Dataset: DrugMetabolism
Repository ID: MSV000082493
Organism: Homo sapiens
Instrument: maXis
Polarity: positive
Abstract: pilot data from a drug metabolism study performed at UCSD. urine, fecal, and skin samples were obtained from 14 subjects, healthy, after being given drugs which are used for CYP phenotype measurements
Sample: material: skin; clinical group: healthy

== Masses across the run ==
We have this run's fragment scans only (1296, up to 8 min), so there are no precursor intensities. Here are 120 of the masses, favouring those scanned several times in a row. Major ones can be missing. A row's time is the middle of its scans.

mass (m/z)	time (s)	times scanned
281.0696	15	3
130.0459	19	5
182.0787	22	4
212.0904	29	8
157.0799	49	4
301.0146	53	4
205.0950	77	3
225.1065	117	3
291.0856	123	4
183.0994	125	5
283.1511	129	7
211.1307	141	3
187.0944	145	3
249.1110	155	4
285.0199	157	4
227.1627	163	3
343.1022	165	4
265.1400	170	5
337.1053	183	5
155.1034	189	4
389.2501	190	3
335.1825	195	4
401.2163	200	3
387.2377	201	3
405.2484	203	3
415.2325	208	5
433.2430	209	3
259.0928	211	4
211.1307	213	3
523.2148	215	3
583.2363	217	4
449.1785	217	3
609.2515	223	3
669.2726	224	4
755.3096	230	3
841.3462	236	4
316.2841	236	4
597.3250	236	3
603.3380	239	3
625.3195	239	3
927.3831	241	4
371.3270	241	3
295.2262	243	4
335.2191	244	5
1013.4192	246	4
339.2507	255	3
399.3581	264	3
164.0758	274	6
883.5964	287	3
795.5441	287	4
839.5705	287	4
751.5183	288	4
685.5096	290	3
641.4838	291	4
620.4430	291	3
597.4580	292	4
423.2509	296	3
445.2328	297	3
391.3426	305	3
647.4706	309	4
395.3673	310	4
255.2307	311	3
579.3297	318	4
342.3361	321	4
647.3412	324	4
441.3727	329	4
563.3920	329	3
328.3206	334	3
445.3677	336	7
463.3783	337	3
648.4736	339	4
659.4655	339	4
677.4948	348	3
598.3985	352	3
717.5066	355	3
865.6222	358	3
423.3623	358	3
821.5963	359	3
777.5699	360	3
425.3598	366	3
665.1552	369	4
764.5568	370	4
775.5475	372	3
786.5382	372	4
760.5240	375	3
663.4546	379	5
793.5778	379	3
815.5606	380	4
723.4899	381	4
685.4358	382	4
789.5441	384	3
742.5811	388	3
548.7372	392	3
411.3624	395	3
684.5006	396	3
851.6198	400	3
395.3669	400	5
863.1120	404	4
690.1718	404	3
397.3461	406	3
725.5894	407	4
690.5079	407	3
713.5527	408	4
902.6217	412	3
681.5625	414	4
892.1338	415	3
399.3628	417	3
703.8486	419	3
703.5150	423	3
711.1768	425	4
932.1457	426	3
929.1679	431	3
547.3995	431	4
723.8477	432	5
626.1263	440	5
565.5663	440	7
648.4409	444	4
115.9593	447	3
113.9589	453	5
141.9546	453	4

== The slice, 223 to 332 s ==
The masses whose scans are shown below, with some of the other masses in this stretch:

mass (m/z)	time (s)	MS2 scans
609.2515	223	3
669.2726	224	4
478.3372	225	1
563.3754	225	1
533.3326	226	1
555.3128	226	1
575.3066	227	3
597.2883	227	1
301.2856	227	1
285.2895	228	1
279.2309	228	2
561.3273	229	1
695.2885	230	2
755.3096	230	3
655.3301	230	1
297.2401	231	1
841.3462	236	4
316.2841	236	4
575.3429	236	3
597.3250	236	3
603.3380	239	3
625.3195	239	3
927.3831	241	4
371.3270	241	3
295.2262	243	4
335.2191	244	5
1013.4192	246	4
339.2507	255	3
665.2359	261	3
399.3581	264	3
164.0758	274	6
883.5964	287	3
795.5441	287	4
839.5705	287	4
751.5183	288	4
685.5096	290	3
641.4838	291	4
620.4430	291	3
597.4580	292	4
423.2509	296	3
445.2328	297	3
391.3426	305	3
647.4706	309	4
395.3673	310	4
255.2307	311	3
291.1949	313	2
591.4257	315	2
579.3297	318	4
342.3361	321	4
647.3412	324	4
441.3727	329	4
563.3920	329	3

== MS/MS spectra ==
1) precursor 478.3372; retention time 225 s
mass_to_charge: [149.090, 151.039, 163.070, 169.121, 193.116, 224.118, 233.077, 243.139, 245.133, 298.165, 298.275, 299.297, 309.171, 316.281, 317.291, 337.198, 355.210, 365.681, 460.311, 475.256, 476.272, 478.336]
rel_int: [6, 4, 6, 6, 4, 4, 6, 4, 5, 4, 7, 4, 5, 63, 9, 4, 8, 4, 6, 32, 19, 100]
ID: Tentatively the lipid HexCer 18:0;O2 (C24H47NO8, [M+H]+).
Peak assignments: 151.039 C8H7O3+ | 169.121 C10H17O2+ | 243.139 C16H19O2+ | 245.133 C19H17+ | 298.275 C18H36NO2+ | 316.281 C18H38NO3+ | 478.336 precursor

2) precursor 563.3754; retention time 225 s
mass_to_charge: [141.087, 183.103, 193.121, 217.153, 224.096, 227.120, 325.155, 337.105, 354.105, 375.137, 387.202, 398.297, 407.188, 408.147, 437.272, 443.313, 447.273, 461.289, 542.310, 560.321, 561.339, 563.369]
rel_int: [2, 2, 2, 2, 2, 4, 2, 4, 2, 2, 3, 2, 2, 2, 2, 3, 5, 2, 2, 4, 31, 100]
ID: Tentative composition C27H56NaO10+. Another ion of the same compound would help confirm this.

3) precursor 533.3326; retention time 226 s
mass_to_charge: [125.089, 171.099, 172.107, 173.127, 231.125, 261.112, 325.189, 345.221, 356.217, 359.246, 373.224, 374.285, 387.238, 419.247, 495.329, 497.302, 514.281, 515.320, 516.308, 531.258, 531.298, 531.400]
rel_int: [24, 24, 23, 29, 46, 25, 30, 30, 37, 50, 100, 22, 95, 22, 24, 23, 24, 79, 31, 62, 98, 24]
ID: Tentative composition C27H49O10+. This scan alone may not settle the call.

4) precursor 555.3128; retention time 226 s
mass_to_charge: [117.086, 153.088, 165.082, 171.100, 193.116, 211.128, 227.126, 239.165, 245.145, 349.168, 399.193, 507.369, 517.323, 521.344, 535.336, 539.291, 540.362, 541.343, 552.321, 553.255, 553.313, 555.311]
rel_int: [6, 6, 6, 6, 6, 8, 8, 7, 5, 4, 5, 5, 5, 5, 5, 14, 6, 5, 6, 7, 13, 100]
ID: Tentative composition C27H48NaO10+. Another ion of the same compound would help confirm this.

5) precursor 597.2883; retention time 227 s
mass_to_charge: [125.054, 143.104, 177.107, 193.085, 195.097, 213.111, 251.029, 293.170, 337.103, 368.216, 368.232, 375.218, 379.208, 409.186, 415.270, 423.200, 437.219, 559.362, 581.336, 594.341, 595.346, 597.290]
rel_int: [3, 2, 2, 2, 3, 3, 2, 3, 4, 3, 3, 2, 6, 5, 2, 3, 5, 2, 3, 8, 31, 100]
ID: Composition C28H46NaO12+; not identified further. Another ion of the same compound would help confirm this.

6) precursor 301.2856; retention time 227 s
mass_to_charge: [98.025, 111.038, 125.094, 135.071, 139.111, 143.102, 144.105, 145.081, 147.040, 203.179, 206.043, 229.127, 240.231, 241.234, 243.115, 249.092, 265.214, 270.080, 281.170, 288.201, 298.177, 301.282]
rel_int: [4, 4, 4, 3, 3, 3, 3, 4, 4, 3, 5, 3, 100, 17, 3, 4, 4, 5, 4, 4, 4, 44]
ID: Tentative composition C17H37N2O2+.
Peak assignments: 240.231 C15H30NO+ loss of C2H7NO | 301.282 precursor

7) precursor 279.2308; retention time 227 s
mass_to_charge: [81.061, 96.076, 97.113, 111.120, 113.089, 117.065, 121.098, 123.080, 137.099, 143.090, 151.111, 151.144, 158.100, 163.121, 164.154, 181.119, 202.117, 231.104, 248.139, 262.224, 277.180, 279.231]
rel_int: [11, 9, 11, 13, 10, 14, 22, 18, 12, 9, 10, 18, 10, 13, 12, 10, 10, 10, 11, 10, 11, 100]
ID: Tentative composition C18H31O2+. This scan alone may not settle the call.

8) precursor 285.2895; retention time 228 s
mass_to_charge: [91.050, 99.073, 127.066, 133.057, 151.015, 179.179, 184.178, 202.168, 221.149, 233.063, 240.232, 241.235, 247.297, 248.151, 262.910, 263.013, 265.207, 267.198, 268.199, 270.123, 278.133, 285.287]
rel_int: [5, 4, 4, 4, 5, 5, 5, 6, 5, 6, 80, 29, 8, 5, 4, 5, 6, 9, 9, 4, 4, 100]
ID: C17H37N2O+; most likely C17H36N2O as [M+H]+. No structure assigned. This scan alone may not settle the call.
Peak assignments: 240.232 C15H30NO+ loss of C2H7N | 285.287 precursor

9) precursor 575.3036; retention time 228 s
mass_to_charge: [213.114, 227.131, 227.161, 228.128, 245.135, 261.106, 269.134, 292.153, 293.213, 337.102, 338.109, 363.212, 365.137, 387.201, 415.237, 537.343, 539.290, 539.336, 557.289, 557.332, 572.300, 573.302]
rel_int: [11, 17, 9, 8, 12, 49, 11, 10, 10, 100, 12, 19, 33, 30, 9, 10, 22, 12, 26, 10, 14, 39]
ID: Composition C28H47O12+; not identified further. This scan alone may not settle the call. Much of the strong signal is not assigned to this ion.

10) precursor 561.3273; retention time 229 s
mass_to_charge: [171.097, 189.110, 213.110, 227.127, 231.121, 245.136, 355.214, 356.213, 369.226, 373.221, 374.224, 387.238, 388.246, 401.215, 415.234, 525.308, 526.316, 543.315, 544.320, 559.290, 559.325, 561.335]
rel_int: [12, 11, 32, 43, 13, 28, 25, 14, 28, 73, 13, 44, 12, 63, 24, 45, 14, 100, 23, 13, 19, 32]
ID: Tentative composition C28H49O11+.
Peak assignments: 189.110 C9H17O4+ | 213.110 C11H17O4+ | 227.127 C12H19O4+ | 231.121 C11H19O5+ | 245.136 C12H21O5+ | 369.226 C20H33O6+ | 373.221 C19H33O7+ | 387.238 C20H35O7+ | 401.215 C20H33O8+ | 415.234 C21H35O8+ | 525.308 C28H45O9+ loss of 2 H2O | 543.315 C28H47O10+ loss of H2O

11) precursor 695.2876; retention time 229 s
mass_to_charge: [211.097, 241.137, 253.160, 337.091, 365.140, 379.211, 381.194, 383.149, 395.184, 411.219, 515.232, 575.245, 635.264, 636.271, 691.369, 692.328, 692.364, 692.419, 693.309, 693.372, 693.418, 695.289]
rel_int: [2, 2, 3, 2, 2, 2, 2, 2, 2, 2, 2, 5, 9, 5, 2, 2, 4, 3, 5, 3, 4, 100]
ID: Tentative composition C32H48NaO15+.
Peak assignments: 211.097 C11H15O4+ | 253.160 C18H21O+ | 635.264 C30H44NaO13+ loss of C2H4O2 | 695.289 precursor

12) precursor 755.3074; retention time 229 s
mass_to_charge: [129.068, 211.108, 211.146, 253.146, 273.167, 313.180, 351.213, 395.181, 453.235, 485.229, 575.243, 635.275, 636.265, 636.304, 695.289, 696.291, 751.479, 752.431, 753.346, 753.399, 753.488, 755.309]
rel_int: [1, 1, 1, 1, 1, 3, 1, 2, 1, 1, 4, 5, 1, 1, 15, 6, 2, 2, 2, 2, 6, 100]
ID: Tentative composition C34H52NaO17+. This scan alone may not settle the call.
Peak assignments: 211.108 C13H16NaO+ | 313.180 C20H25O3+ | 453.235 C20H37O11+ | 485.229 C22H38NaO10+ | 575.243 C28H40NaO11+ | 755.309 precursor

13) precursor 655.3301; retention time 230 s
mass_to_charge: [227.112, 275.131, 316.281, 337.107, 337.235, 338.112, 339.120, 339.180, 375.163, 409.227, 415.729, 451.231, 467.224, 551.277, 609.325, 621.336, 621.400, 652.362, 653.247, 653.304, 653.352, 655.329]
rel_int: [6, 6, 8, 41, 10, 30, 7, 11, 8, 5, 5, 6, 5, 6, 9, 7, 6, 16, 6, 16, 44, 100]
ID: Precursor loses H2S to 621.336, CH2O2 to 609.325. No formula scored well. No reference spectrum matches.

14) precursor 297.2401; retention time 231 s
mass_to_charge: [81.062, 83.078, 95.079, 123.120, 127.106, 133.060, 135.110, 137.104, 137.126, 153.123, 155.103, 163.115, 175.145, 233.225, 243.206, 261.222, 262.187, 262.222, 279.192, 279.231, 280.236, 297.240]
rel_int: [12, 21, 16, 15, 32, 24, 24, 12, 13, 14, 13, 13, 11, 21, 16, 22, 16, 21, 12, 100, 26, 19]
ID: Tentative composition C18H33O3+. Much of the strong signal is not assigned to this ion.

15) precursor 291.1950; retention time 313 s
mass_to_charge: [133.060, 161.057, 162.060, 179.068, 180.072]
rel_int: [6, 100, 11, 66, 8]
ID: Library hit: Octinoxate; C18H26O3; [M+H]+; CCCCC(CC)COC(=O)C=Cc1ccc(OC)cc1. Compound class: Phenylpropanoids and polyketides / Cinnamic acids and derivatives.
Peak assignments: 179.068 C10H11O3+ from *OC(=O)C=Cc1ccc(OC)cc1

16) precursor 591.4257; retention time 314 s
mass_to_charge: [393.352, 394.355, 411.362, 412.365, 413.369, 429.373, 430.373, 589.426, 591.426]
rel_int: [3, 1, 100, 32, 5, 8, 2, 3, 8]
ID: C35H59O7+; most likely C35H58O7 as [M+H]+. No structure assigned.
Peak assignments: 411.362 C29H47O+ | 429.373 C29H49O2+ | 591.426 precursor
Chance of each structure for C35H58O7 [M+H]+: CCC(CCC(C)C1CCC2C3C(=O)C=C4CC(OC5OC(CO)C(O)C(O)C5O)CCC4(C)C3CCC12C)C(C)C (0.47) | none of these (0.53)

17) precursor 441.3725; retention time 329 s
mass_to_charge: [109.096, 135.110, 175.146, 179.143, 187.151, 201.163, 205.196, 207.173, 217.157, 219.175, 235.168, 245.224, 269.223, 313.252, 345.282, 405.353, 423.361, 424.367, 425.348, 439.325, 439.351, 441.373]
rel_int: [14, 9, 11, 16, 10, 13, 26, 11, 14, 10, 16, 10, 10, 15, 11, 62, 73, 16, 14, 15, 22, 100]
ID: Composition C30H49O2+; not identified further.
Peak assignments: 175.146 C13H19+ | 179.143 C12H19O+ | 201.163 C15H21+ | 205.196 C15H25+ | 207.173 C14H23O+ | 217.157 C15H21O+ | 219.175 C15H23O+ | 235.168 C15H23O2+ | 245.224 C18H29+ | 269.223 C20H29+ | 313.252 C22H33O+ | 405.353 C30H45+ loss of 2 H2O | 423.361 C30H47O+ loss of H2O | 441.373 precursor

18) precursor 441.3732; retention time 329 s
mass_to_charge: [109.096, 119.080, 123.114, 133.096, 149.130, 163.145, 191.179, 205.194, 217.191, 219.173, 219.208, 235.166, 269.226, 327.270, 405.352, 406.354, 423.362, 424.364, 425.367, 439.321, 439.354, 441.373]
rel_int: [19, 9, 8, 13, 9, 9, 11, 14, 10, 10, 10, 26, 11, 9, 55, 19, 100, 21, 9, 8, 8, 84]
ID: Composition C30H49O2+; not identified further.
Peak assignments: 149.130 C11H17+ | 191.179 C14H23+ | 205.194 C15H25+ | 219.173 C15H23O+ | 219.208 C16H27+ | 235.166 C15H23O2+ | 269.226 C20H29+ | 327.270 C23H35O+ | 405.352 C30H45+ loss of 2 H2O | 423.362 C30H47O+ loss of H2O | 441.373 precursor

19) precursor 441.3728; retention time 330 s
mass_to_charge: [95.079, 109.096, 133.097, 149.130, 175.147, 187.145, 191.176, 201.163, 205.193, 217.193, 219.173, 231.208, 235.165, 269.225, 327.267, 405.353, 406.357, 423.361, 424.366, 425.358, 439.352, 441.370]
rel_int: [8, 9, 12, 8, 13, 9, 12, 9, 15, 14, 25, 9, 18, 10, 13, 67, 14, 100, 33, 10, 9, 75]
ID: C30H49O2+; most likely C30H48O2 as [M+H]+. No structure assigned.
Peak assignments: 149.130 C11H17+ | 175.147 C13H19+ | 201.163 C15H21+ | 205.193 C15H25+ | 217.193 C16H25+ | 219.173 C15H23O+ | 231.208 C17H27+ | 269.225 C20H29+ | 327.267 C23H35O+ | 405.353 C30H45+ loss of 2 H2O | 423.361 C30H47O+ loss of H2O | 441.370 precursor

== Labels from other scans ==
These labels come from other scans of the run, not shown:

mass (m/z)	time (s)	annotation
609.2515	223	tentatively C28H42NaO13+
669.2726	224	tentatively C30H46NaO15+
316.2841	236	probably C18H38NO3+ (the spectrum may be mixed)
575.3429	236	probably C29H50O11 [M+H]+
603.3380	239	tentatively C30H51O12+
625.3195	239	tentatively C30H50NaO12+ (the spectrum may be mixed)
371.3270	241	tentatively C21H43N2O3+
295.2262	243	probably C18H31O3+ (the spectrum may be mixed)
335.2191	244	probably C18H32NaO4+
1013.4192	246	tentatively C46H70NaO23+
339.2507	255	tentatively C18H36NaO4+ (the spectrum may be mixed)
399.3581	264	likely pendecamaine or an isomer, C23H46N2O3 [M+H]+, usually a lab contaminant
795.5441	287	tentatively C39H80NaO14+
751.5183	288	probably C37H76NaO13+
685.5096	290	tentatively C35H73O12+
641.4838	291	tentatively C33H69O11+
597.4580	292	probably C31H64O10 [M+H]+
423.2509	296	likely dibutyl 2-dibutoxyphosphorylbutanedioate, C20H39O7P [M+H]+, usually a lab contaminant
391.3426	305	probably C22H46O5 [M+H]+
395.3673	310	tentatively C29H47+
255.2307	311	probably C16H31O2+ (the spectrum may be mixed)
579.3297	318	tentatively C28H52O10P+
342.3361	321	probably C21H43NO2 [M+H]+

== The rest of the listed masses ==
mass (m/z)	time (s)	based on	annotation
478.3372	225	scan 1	tentatively HexCer 18:0;O2, C24H47NO8 [M+H]+
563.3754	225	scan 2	tentatively C27H56NaO10+
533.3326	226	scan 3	tentatively C27H49O10+
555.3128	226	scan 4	tentatively C27H48NaO10+
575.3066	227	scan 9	probably C28H47O12+ (the spectrum may be mixed)
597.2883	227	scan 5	probably C28H46NaO12+
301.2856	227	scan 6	tentatively C17H37N2O2+
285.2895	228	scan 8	probably C17H36N2O [M+H]+
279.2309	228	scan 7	tentatively C18H31O2+
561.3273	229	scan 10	tentatively C28H49O11+
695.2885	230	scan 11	tentatively C32H48NaO15+
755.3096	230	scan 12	tentatively C34H52NaO17+
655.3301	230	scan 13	no label
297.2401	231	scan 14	tentatively C18H33O3+ (the spectrum may be mixed)
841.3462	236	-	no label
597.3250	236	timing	probably [M+Na]+ of the molecule that gives 575.3429 (C29H50O11)
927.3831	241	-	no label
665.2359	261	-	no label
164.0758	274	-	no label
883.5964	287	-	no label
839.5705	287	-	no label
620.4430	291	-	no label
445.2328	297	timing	probably [M+Na]+ of the molecule that gives 423.2509 (likely dibutyl 2-dibutoxyphosphorylbutanedioate), usually a lab contaminant
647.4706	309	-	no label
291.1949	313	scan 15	putatively Octinoxate, C18H26O3 [M+H]+, usually a lab contaminant
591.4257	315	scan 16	probably C35H58O7 [M+H]+
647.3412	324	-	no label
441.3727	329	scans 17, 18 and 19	probably C30H48O2 [M+H]+
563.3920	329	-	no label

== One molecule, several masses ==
- At 236 s, 2 masses probably come from one molecule, C29H50O11: 575.3429 [M+H]+ and 597.3250 [M+Na]+.
- At 296 s, 2 masses probably come from one molecule, likely dibutyl 2-dibutoxyphosphorylbutanedioate (C20H39O7P), usually a lab contaminant: 423.2509 [M+H]+ and 445.2328 [M+Na]+.